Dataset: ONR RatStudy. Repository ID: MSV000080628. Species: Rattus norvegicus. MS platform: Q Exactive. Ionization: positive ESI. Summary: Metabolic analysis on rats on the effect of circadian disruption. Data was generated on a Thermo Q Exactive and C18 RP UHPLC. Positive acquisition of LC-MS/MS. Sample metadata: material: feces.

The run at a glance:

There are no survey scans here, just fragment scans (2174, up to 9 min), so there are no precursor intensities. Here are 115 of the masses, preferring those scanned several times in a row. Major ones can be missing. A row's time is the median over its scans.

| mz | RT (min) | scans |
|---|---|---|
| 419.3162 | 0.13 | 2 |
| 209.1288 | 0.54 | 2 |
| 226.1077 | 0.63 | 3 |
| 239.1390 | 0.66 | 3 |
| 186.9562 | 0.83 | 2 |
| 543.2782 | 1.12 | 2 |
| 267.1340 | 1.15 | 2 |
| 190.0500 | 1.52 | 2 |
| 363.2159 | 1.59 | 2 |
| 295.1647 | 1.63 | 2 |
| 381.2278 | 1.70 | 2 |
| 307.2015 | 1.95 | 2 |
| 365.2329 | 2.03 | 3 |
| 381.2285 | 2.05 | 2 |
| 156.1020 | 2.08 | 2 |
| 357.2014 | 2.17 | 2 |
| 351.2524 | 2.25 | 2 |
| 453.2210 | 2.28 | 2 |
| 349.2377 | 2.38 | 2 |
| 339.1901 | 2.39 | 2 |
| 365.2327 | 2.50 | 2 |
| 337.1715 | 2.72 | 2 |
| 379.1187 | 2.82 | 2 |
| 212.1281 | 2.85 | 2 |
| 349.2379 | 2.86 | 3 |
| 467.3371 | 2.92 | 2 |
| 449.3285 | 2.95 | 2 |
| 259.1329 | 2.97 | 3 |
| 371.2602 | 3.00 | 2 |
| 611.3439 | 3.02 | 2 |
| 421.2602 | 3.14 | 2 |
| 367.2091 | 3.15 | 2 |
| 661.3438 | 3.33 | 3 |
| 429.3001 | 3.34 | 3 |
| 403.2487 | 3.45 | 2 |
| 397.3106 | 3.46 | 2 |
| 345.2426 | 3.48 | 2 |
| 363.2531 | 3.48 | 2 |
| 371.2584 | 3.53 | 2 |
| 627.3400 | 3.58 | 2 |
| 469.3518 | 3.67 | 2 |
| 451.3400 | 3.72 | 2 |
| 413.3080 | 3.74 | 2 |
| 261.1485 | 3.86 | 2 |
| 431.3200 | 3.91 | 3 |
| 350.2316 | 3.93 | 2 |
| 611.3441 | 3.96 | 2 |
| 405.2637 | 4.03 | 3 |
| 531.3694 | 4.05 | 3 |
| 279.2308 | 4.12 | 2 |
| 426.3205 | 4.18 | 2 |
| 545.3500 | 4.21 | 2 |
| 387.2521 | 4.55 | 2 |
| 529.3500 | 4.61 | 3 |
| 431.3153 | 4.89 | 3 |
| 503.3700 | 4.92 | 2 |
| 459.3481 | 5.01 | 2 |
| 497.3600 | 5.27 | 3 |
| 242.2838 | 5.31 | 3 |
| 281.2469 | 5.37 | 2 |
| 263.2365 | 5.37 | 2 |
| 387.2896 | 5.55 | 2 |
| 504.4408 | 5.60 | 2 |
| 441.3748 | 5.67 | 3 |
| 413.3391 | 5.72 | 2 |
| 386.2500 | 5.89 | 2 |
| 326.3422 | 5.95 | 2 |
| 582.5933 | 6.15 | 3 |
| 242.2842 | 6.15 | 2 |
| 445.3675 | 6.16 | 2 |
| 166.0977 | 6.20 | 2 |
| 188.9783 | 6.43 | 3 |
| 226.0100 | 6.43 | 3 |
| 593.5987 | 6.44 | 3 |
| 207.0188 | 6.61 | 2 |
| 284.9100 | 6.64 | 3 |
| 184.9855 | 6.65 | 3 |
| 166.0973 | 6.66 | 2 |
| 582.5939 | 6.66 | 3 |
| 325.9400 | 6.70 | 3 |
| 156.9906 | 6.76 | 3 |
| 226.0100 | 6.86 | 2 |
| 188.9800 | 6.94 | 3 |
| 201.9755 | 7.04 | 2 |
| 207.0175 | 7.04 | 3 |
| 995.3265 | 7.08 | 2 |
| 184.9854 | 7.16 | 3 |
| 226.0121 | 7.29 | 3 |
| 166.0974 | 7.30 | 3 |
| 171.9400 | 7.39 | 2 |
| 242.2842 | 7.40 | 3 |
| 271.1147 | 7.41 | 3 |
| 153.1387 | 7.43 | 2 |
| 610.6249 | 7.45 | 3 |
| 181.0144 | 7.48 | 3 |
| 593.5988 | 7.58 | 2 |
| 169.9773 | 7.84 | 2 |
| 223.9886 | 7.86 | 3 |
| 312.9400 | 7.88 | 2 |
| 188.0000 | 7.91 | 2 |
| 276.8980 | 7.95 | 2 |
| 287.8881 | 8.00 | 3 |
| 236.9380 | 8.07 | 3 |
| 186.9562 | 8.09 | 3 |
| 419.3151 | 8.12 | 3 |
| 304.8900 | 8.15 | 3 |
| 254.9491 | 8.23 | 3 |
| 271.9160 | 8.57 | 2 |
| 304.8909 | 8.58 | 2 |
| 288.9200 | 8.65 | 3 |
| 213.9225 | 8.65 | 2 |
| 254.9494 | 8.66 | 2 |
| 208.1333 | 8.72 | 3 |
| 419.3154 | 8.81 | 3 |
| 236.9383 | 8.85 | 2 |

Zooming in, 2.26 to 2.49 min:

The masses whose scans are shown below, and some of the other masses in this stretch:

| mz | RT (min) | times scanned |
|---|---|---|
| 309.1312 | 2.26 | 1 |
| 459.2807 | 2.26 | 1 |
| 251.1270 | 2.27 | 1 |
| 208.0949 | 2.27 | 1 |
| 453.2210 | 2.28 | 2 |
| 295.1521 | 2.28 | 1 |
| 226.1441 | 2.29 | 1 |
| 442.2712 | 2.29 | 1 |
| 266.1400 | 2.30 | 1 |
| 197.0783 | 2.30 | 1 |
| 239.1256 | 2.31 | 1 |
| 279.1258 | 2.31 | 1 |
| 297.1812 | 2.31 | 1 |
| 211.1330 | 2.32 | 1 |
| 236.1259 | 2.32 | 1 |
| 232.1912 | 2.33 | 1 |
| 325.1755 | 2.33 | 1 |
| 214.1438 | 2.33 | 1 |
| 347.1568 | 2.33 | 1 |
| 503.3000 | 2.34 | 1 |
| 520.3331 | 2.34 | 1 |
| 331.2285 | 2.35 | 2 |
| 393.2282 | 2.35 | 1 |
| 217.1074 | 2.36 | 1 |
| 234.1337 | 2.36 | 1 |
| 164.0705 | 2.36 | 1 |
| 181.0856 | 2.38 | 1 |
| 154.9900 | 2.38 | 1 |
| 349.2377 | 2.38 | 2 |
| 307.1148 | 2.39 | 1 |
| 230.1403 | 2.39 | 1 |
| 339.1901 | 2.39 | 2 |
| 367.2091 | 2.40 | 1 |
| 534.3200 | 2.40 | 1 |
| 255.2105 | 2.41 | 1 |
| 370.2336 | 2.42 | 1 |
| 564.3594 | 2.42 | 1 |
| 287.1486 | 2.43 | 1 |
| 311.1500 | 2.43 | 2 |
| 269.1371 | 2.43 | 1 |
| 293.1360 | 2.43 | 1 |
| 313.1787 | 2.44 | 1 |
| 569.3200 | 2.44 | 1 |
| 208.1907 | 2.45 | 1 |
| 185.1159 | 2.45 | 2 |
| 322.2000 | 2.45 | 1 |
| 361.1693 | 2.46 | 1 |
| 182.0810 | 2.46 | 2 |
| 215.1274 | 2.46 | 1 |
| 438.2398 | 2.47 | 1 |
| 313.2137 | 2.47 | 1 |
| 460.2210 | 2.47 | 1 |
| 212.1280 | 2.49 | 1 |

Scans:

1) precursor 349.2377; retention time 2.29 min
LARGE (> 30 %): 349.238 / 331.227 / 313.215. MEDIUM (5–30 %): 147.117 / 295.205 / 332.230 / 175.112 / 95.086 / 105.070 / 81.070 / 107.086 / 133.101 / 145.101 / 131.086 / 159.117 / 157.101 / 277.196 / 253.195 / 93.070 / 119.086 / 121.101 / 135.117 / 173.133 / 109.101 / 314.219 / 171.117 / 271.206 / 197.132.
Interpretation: [M+H]+ of C21H32O4; a weak lead is Alfadolone, CC12CC(=O)C3C(CCC4CC(O)CCC43C)C1CCC2C(=O)CO or something close to it.
Chance of each structure for C21H32O4 [M+H]+: Alfadolone, CC12CC(=O)C3C(CCC4CC(O)CCC43C)C1CCC2C(=O)CO: 0.47; CC(=O)C1(O)CCC2C3CCC4CC(O)CCC4(C)C3C(=O)CC21C: 0.20; CC(=O)C1CCC2C3CCC4CC(O)C(O)CC4(C)C3C(=O)CC12C: 0.07; none of these: 0.26
Peak assignments: 81.070: C6H9+; 93.070: C7H9+; 95.086: C7H11+; 105.070: C8H9+; 107.086: C8H11+; 109.101: C8H13+; 119.086: C9H11+; 131.086: C10H11+; 135.117: C10H15+; 145.101: C11H13+; 147.117: C11H15+; 157.101: C12H13+; 159.117: C12H15+; 171.117: C13H15+; 173.133: C13H17+; 175.112: C12H15O+; 253.195: C19H25+; 271.206: C19H27O+ (loss of C2H6O3); 277.196: C21H25+; 295.205: C21H27O+ (loss of 3 H2O); 313.215: C21H29O2+ (loss of 2 H2O); 331.227: C21H31O3+ (loss of H2O); 349.238: C21H33O4+ (precursor)

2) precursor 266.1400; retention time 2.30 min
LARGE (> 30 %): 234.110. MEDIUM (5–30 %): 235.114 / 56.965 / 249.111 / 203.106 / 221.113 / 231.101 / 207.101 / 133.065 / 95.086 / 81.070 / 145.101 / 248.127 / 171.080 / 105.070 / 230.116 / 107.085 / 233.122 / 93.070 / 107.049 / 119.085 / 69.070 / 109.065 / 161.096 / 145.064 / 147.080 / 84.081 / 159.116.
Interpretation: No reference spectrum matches. Formula: undetermined. By mass alone: 159.116 C12H15+, 107.085 C8H11+, 105.070 C8H9+, 95.086 C7H11+, 93.070 C7H9+, 84.081 C5H10N+, 81.070 C6H9+, 69.070 C5H9+.

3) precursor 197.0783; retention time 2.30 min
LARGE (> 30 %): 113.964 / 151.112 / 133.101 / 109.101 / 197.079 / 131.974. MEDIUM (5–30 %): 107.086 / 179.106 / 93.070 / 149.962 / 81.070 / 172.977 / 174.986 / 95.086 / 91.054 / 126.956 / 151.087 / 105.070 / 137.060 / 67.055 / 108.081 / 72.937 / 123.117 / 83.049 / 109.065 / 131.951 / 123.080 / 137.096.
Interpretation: Likely formula C8H14O4 ([M+Na]+, ion C8H14NaO4+). Some main peaks are unassigned, so the spectrum may be mixed.

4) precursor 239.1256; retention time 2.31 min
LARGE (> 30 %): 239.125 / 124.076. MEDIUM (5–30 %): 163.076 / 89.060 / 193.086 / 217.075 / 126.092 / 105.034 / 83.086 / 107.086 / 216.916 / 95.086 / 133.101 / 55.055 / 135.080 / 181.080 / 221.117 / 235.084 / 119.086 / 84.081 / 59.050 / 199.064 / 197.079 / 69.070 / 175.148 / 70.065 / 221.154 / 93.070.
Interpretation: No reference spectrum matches. Formula: undetermined. Mass differences fit C3H6 to 197.079. By mass alone: 95.086 C7H11+, 89.060 C4H9O2+, 84.081 C5H10N+, 83.086 C6H11+, 70.065 C4H8N+, 69.070 C5H9+, 59.050 C3H7O+, 55.055 C4H7+.

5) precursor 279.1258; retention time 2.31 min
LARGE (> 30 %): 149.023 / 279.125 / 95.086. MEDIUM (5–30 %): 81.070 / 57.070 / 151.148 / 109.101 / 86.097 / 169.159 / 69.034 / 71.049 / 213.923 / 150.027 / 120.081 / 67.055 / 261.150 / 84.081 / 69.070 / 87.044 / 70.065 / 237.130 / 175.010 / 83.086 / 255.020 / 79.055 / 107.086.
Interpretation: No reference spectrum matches. Formula: undetermined. By mass alone: 151.148 C11H19+, 120.081 C8H10N+, 109.101 C8H13+, 107.086 C8H11+, 95.086 C7H11+, 87.044 C4H7O2+, 86.097 C5H12N+, 84.081 C5H10N+, 83.086 C6H11+, 81.070 C6H9+, 79.055 C6H7+, 70.065 C4H8N+, 69.070 C5H9+, 67.055 C5H7+, 57.070 C4H9+.

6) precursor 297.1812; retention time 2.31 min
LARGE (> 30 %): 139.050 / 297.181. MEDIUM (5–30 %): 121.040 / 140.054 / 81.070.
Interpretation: Best ion formula, uncertain: C15H25N2O4+. The call may need more than this one scan.
Peak assignments: 81.070: C6H9+; 121.040: C6H5N2O+; 139.050: C6H7N2O2+; 297.181: C15H25N2O4+ (precursor)

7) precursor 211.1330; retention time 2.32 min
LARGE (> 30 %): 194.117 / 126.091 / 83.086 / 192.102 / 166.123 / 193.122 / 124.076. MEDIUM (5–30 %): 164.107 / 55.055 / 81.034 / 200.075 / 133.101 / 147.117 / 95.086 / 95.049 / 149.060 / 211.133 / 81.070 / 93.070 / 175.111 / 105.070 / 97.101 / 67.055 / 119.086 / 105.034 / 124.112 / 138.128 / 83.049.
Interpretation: Likely formula C12H18O3 ([M+H]+, ion C12H19O3+).

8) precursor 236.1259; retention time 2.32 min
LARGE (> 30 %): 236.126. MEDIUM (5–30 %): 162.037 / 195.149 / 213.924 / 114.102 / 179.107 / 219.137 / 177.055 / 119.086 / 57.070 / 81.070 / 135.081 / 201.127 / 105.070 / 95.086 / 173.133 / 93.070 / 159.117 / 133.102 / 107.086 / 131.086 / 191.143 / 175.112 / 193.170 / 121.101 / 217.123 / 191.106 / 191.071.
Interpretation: The ion is C11H19NNaO3+. Another ion of the same compound would help confirm this.
Peak assignments: 57.070: C4H9+; 81.070: C6H9+; 93.070: C7H9+; 95.086: C7H11+; 105.070: C8H9+; 107.086: C8H11+; 119.086: C9H11+; 131.086: C10H11+; 135.081: C9H11O+; 179.107: C11H15O2+; 236.126: C11H19NNaO3+ (precursor)

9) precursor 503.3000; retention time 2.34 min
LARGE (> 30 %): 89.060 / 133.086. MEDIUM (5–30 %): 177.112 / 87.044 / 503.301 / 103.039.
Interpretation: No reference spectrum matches. Formula: undetermined. By mass alone: 103.039 C4H7O3+, 89.060 C4H9O2+, 87.044 C4H7O2+.

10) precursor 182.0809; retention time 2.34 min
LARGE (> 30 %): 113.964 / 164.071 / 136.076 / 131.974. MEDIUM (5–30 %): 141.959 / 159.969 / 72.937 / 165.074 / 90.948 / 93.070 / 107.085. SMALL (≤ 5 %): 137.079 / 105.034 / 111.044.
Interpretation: Likely formula C9H11NO3 ([M+H]+, ion C9H12NO3+). Some main peaks are unassigned, so the spectrum may be mixed.

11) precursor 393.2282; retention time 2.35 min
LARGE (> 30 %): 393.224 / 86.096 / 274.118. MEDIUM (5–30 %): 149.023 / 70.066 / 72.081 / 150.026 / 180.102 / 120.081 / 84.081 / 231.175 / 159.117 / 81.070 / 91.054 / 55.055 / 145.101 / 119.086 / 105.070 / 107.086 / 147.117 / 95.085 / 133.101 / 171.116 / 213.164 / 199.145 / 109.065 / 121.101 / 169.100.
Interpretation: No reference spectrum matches. Formula: undetermined. Mass differences fit C6H10O5 to 231.175, C6H12O6 to 213.164. By mass alone: 159.117 C12H15+, 147.117 C11H15+, 145.101 C11H13+, 120.081 C8H10N+, 119.086 C9H11+, 107.086 C8H11+, 105.070 C8H9+, 95.085 C7H11+, 91.054 C7H7+, 86.096 C5H12N+, 84.081 C5H10N+, 81.070 C6H9+, 72.081 C4H10N+, 70.066 C4H8N+, 55.055 C4H7+.

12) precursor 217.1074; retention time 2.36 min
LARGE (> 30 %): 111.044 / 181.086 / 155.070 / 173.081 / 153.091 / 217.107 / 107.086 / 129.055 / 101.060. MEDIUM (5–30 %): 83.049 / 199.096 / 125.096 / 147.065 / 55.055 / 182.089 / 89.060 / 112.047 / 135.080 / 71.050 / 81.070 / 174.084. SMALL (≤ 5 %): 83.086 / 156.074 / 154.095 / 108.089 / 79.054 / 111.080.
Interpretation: Likely formula C10H16O5 ([M+H]+, ion C10H17O5+).
Peak assignments: 55.055: C4H7+; 71.050: C4H7O+; 79.054: C6H7+; 81.070: C6H9+; 83.049: C5H7O+; 83.086: C6H11+; 89.060: C4H9O2+; 101.060: C5H9O2+; 107.086: C8H11+; 111.044: C6H7O2+; 111.080: C7H11O+; 125.096: C8H13O+ (loss of C2H4O4); 129.055: C6H9O3+ (loss of C4H8O2); 135.080: C9H11O+; 147.065: C6H11O4+ (loss of C4H6O); 153.091: C9H13O2+ (loss of CH2O2 + H2O); 155.070: C8H11O3+ (loss of C2H6O2); 173.081: C8H13O4+ (loss of C2H4O); 181.086: C10H13O3+ (loss of 2 H2O); 199.096: C10H15O4+ (loss of H2O); 217.107: C10H17O5+ (precursor)

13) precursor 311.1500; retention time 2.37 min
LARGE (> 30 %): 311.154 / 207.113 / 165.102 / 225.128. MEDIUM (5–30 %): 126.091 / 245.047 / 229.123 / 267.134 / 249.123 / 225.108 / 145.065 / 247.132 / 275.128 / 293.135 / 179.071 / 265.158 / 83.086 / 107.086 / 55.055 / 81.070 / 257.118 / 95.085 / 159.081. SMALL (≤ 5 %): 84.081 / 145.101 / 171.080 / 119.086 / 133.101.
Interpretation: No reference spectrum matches. Formula: undetermined. Mass differences fit 2 H2O to 275.128. By mass alone: 107.086 C8H11+, 95.085 C7H11+, 84.081 C5H10N+, 83.086 C6H11+, 81.070 C6H9+, 55.055 C4H7+.

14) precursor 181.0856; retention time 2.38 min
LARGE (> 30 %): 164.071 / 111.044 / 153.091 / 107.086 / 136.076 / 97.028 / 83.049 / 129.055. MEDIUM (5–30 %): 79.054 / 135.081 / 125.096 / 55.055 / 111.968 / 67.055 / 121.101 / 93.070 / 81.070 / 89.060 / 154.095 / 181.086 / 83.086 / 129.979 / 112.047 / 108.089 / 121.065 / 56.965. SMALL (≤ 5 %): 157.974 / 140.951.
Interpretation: Best ion formula, uncertain: C10H13O3+.
Peak assignments: 55.055: C4H7+; 67.055: C5H7+; 79.054: C6H7+; 81.070: C6H9+; 83.049: C5H7O+ (loss of C5H6O2); 83.086: C6H11+ (loss of C4H2O3); 89.060: C4H9O2+ (loss of C6H4O); 93.070: C7H9+ (loss of C3H4O3); 97.028: C5H5O2+ (loss of C5H8O); 107.086: C8H11+ (loss of C2H2O3); 111.044: C6H7O2+ (loss of C4H6O); 121.065: C8H9O+ (loss of C2H4O2); 125.096: C8H13O+ (loss of C2O2); 129.055: C6H9O3+ (loss of C4H4); 135.081: C9H11O+ (loss of CH2O2); 153.091: C9H13O2+ (loss of CO); 181.086: C10H13O3+ (precursor)

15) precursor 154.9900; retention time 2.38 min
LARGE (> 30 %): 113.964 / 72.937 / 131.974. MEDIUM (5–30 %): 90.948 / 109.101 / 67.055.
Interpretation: Likely inorganic or metal-containing ion.

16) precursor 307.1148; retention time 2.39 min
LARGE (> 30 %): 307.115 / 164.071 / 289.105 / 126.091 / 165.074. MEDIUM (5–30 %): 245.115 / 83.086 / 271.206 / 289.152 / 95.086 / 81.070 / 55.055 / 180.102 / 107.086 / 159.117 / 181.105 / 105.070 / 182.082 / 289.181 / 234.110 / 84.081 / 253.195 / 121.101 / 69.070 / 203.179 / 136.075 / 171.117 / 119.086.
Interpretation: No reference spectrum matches. Formula: undetermined. Mass differences fit H2O to 289.105. By mass alone: 119.086 C9H11+, 107.086 C8H11+, 105.070 C8H9+, 95.086 C7H11+, 84.081 C5H10N+, 83.086 C6H11+, 81.070 C6H9+, 69.070 C5H9+, 55.055 C4H7+.

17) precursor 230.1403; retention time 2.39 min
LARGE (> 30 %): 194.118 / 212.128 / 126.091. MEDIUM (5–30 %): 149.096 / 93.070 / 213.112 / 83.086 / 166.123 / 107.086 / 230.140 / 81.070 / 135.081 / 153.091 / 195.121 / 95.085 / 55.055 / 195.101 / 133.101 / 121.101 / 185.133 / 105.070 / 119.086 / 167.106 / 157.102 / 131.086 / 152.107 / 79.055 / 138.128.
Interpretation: Likely formula C11H19NO4 ([M+H]+, ion C11H20NO4+).
Peak assignments: 55.055: C4H7+; 79.055: C6H7+; 81.070: C6H9+; 83.086: C6H11+; 93.070: C7H9+; 95.085: C7H11+; 105.070: C8H9+; 107.086: C8H11+; 119.086: C9H11+; 126.091: C7H12NO+; 131.086: C10H11+; 135.081: C9H11O+; 138.128: C9H16N+ (loss of C2H4O4); 149.096: C10H13O+; 152.107: C9H14NO+ (loss of C2H6O3); 153.091: C9H13O2+ (loss of C2H7NO2); 166.123: C10H16NO+ (loss of CH2O2 + H2O); 167.106: C10H15O2+ (loss of CH5NO2); 194.118: C11H16NO2+ (loss of 2 H2O); 195.101: C11H15O3+ (loss of H2O + NH3); 212.128: C11H18NO3+ (loss of H2O); 213.112: C11H17O4+ (loss of NH3); 230.140: C11H20NO4+ (precursor)

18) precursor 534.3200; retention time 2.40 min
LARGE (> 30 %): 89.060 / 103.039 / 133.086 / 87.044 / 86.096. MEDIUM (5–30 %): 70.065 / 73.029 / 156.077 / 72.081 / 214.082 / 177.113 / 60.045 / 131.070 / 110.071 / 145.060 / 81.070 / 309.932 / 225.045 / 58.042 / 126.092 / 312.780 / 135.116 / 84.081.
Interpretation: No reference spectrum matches. Formula: undetermined. By mass alone: 145.060 C5H9N2O3+, 103.039 C4H7O3+, 89.060 C4H9O2+, 87.044 C4H7O2+, 86.096 C5H12N+, 84.081 C5H10N+, 81.070 C6H9+, 73.029 C3H5O2+, 72.081 C4H10N+, 70.065 C4H8N+, 60.045 C2H6NO+.

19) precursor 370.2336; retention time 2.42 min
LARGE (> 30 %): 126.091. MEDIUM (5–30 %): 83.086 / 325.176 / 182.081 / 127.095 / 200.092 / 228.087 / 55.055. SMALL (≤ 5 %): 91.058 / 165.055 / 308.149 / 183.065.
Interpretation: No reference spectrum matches. Ranked ion formulas (unconfirmed): C18H32N3O5+ 0.22. Mass differences fit C2H7N to 325.176. By mass alone: 83.086 C6H11+, 55.055 C4H7+.

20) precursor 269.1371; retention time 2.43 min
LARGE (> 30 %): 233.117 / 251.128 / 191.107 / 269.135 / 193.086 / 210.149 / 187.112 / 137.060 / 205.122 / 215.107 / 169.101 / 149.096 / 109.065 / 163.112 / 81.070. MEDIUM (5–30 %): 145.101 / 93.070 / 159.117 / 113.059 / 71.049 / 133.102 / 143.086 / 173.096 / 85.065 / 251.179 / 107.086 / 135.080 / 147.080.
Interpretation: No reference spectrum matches. Formula: undetermined. Mass differences fit H2O to 251.128, 2 H2O to 233.117, 3 H2O to 215.107, CH2O2 + H2O to 205.122. By mass alone: 169.101 C13H13+, 159.117 C12H15+, 145.101 C11H13+, 143.086 C11H11+, 107.086 C8H11+, 93.070 C7H9+, 81.070 C6H9+.

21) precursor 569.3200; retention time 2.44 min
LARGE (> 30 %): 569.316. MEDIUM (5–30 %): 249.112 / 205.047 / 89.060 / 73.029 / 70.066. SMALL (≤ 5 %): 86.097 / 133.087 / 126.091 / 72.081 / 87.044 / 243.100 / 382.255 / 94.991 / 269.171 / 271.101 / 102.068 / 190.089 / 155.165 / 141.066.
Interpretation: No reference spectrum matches. Formula: undetermined. By mass alone: 89.060 C4H9O2+, 87.044 C4H7O2+, 86.097 C5H12N+, 73.029 C3H5O2+, 72.081 C4H10N+, 70.066 C4H8N+.

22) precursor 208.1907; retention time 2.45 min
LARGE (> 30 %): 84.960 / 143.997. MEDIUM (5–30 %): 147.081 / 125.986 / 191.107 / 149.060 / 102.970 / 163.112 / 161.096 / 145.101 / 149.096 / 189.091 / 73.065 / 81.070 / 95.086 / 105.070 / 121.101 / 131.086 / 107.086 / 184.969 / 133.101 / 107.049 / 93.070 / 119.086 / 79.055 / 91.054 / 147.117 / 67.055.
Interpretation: Best ion formula, uncertain: C10H26NO3+. The call may need more than this one scan. Some main peaks are unassigned, so the spectrum may be mixed.

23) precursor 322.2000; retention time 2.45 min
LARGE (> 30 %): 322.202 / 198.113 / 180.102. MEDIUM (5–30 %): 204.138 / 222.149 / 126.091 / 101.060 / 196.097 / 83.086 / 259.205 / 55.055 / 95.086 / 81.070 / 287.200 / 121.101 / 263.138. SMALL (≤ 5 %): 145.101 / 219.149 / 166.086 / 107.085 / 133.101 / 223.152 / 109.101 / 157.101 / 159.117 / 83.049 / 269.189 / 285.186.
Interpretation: Best ion formula, uncertain: C18H28NO4+.
Peak assignments: 55.055: C4H7+; 81.070: C6H9+; 83.049: C5H7O+; 83.086: C6H11+; 95.086: C7H11+; 101.060: C5H9O2+; 107.085: C8H11+; 109.101: C8H13+; 126.091: C7H12NO+; 145.101: C11H13+; 157.101: C12H13+; 159.117: C12H15+; 166.086: C9H12NO2+; 180.102: C10H14NO2+; 196.097: C10H14NO3+; 198.113: C10H16NO3+; 204.138: C13H18NO+; 222.149: C13H20NO2+; 322.202: C18H28NO4+ (precursor)

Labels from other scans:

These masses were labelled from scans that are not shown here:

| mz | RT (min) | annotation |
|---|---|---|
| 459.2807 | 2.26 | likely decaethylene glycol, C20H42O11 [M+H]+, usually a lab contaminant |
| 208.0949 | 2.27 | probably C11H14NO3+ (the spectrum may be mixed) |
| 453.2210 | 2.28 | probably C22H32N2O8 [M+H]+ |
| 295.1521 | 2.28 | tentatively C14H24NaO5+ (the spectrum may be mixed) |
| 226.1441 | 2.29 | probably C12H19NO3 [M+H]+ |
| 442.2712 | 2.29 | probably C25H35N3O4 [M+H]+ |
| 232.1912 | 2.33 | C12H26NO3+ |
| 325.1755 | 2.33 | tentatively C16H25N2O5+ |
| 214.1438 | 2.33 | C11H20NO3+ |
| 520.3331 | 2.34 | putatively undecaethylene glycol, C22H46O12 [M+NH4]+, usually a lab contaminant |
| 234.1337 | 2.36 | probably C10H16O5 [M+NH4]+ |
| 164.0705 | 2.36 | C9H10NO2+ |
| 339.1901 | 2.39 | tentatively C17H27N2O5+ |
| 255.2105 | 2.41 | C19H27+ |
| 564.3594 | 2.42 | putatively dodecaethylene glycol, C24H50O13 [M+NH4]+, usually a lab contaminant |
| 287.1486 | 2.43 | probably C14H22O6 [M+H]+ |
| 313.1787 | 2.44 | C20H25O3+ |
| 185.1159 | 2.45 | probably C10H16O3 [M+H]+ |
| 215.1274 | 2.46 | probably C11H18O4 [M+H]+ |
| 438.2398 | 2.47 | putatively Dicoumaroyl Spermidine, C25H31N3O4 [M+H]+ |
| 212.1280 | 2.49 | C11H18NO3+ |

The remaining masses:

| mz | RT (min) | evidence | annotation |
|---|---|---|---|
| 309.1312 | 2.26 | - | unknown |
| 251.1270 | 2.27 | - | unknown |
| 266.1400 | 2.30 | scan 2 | unknown |
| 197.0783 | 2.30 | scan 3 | probably C8H14O4 [M+Na]+ (the spectrum may be mixed) |
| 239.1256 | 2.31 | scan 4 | unknown |
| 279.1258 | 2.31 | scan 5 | unknown |
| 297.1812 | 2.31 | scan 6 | tentatively C15H25N2O4+ |
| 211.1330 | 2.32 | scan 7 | probably C12H18O3 [M+H]+ |
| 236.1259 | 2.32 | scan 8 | probably C11H19NNaO3+ |
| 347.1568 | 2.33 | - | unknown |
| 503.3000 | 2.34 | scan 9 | unknown |
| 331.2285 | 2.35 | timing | probably [M+H-H2O]+ of the molecule that gives 349.2377 (tentatively Alfadolone or an isomer) |
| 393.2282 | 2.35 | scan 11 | unknown |
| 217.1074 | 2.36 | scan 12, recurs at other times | probably C10H16O5 [M+H]+ (perhaps background, or a peak's tail) |
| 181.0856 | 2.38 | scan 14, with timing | probably [M+H-2H2O]+ of the molecule that gives 234.1337 (C10H16O5) |
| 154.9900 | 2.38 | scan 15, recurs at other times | probably an inorganic or metal-containing ion (perhaps background, or a peak's tail) |
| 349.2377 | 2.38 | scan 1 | tentatively Alfadolone or an isomer, C21H32O4 [M+H]+ |
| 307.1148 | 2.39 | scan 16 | unknown |
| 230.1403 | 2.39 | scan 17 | probably C11H19NO4 [M+H]+ |
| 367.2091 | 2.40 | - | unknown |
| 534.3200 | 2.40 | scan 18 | unknown |
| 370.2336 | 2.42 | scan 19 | unknown |
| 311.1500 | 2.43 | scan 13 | unknown |
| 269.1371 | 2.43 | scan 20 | unknown |
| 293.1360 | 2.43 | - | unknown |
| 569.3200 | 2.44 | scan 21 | unknown |
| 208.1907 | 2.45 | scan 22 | tentatively C10H26NO3+ (the spectrum may be mixed) |
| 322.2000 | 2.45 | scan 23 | tentatively C18H28NO4+ |
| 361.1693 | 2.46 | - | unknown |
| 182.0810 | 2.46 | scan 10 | probably C9H11NO3 [M+H]+ (the spectrum may be mixed) |
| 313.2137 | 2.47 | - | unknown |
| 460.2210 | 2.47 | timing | probably [M+Na]+ of the molecule that gives 438.2398 (putatively Dicoumaroyl Spermidine) |

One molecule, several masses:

- At 2.36 min, 2 masses probably come from one molecule, C10H16O5: 234.1337 [M+NH4]+ and 181.0856 [M+H-2H2O]+.
- At 2.38 min, 2 masses probably come from one molecule, tentatively Alfadolone or an isomer (C21H32O4): 349.2377 [M+H]+ and 331.2285 [M+H-H2O]+.
- At 2.47 min, 2 masses probably come from one molecule, putatively Dicoumaroyl Spermidine (C25H31N3O4): 438.2398 [M+H]+ and 460.2210 [M+Na]+.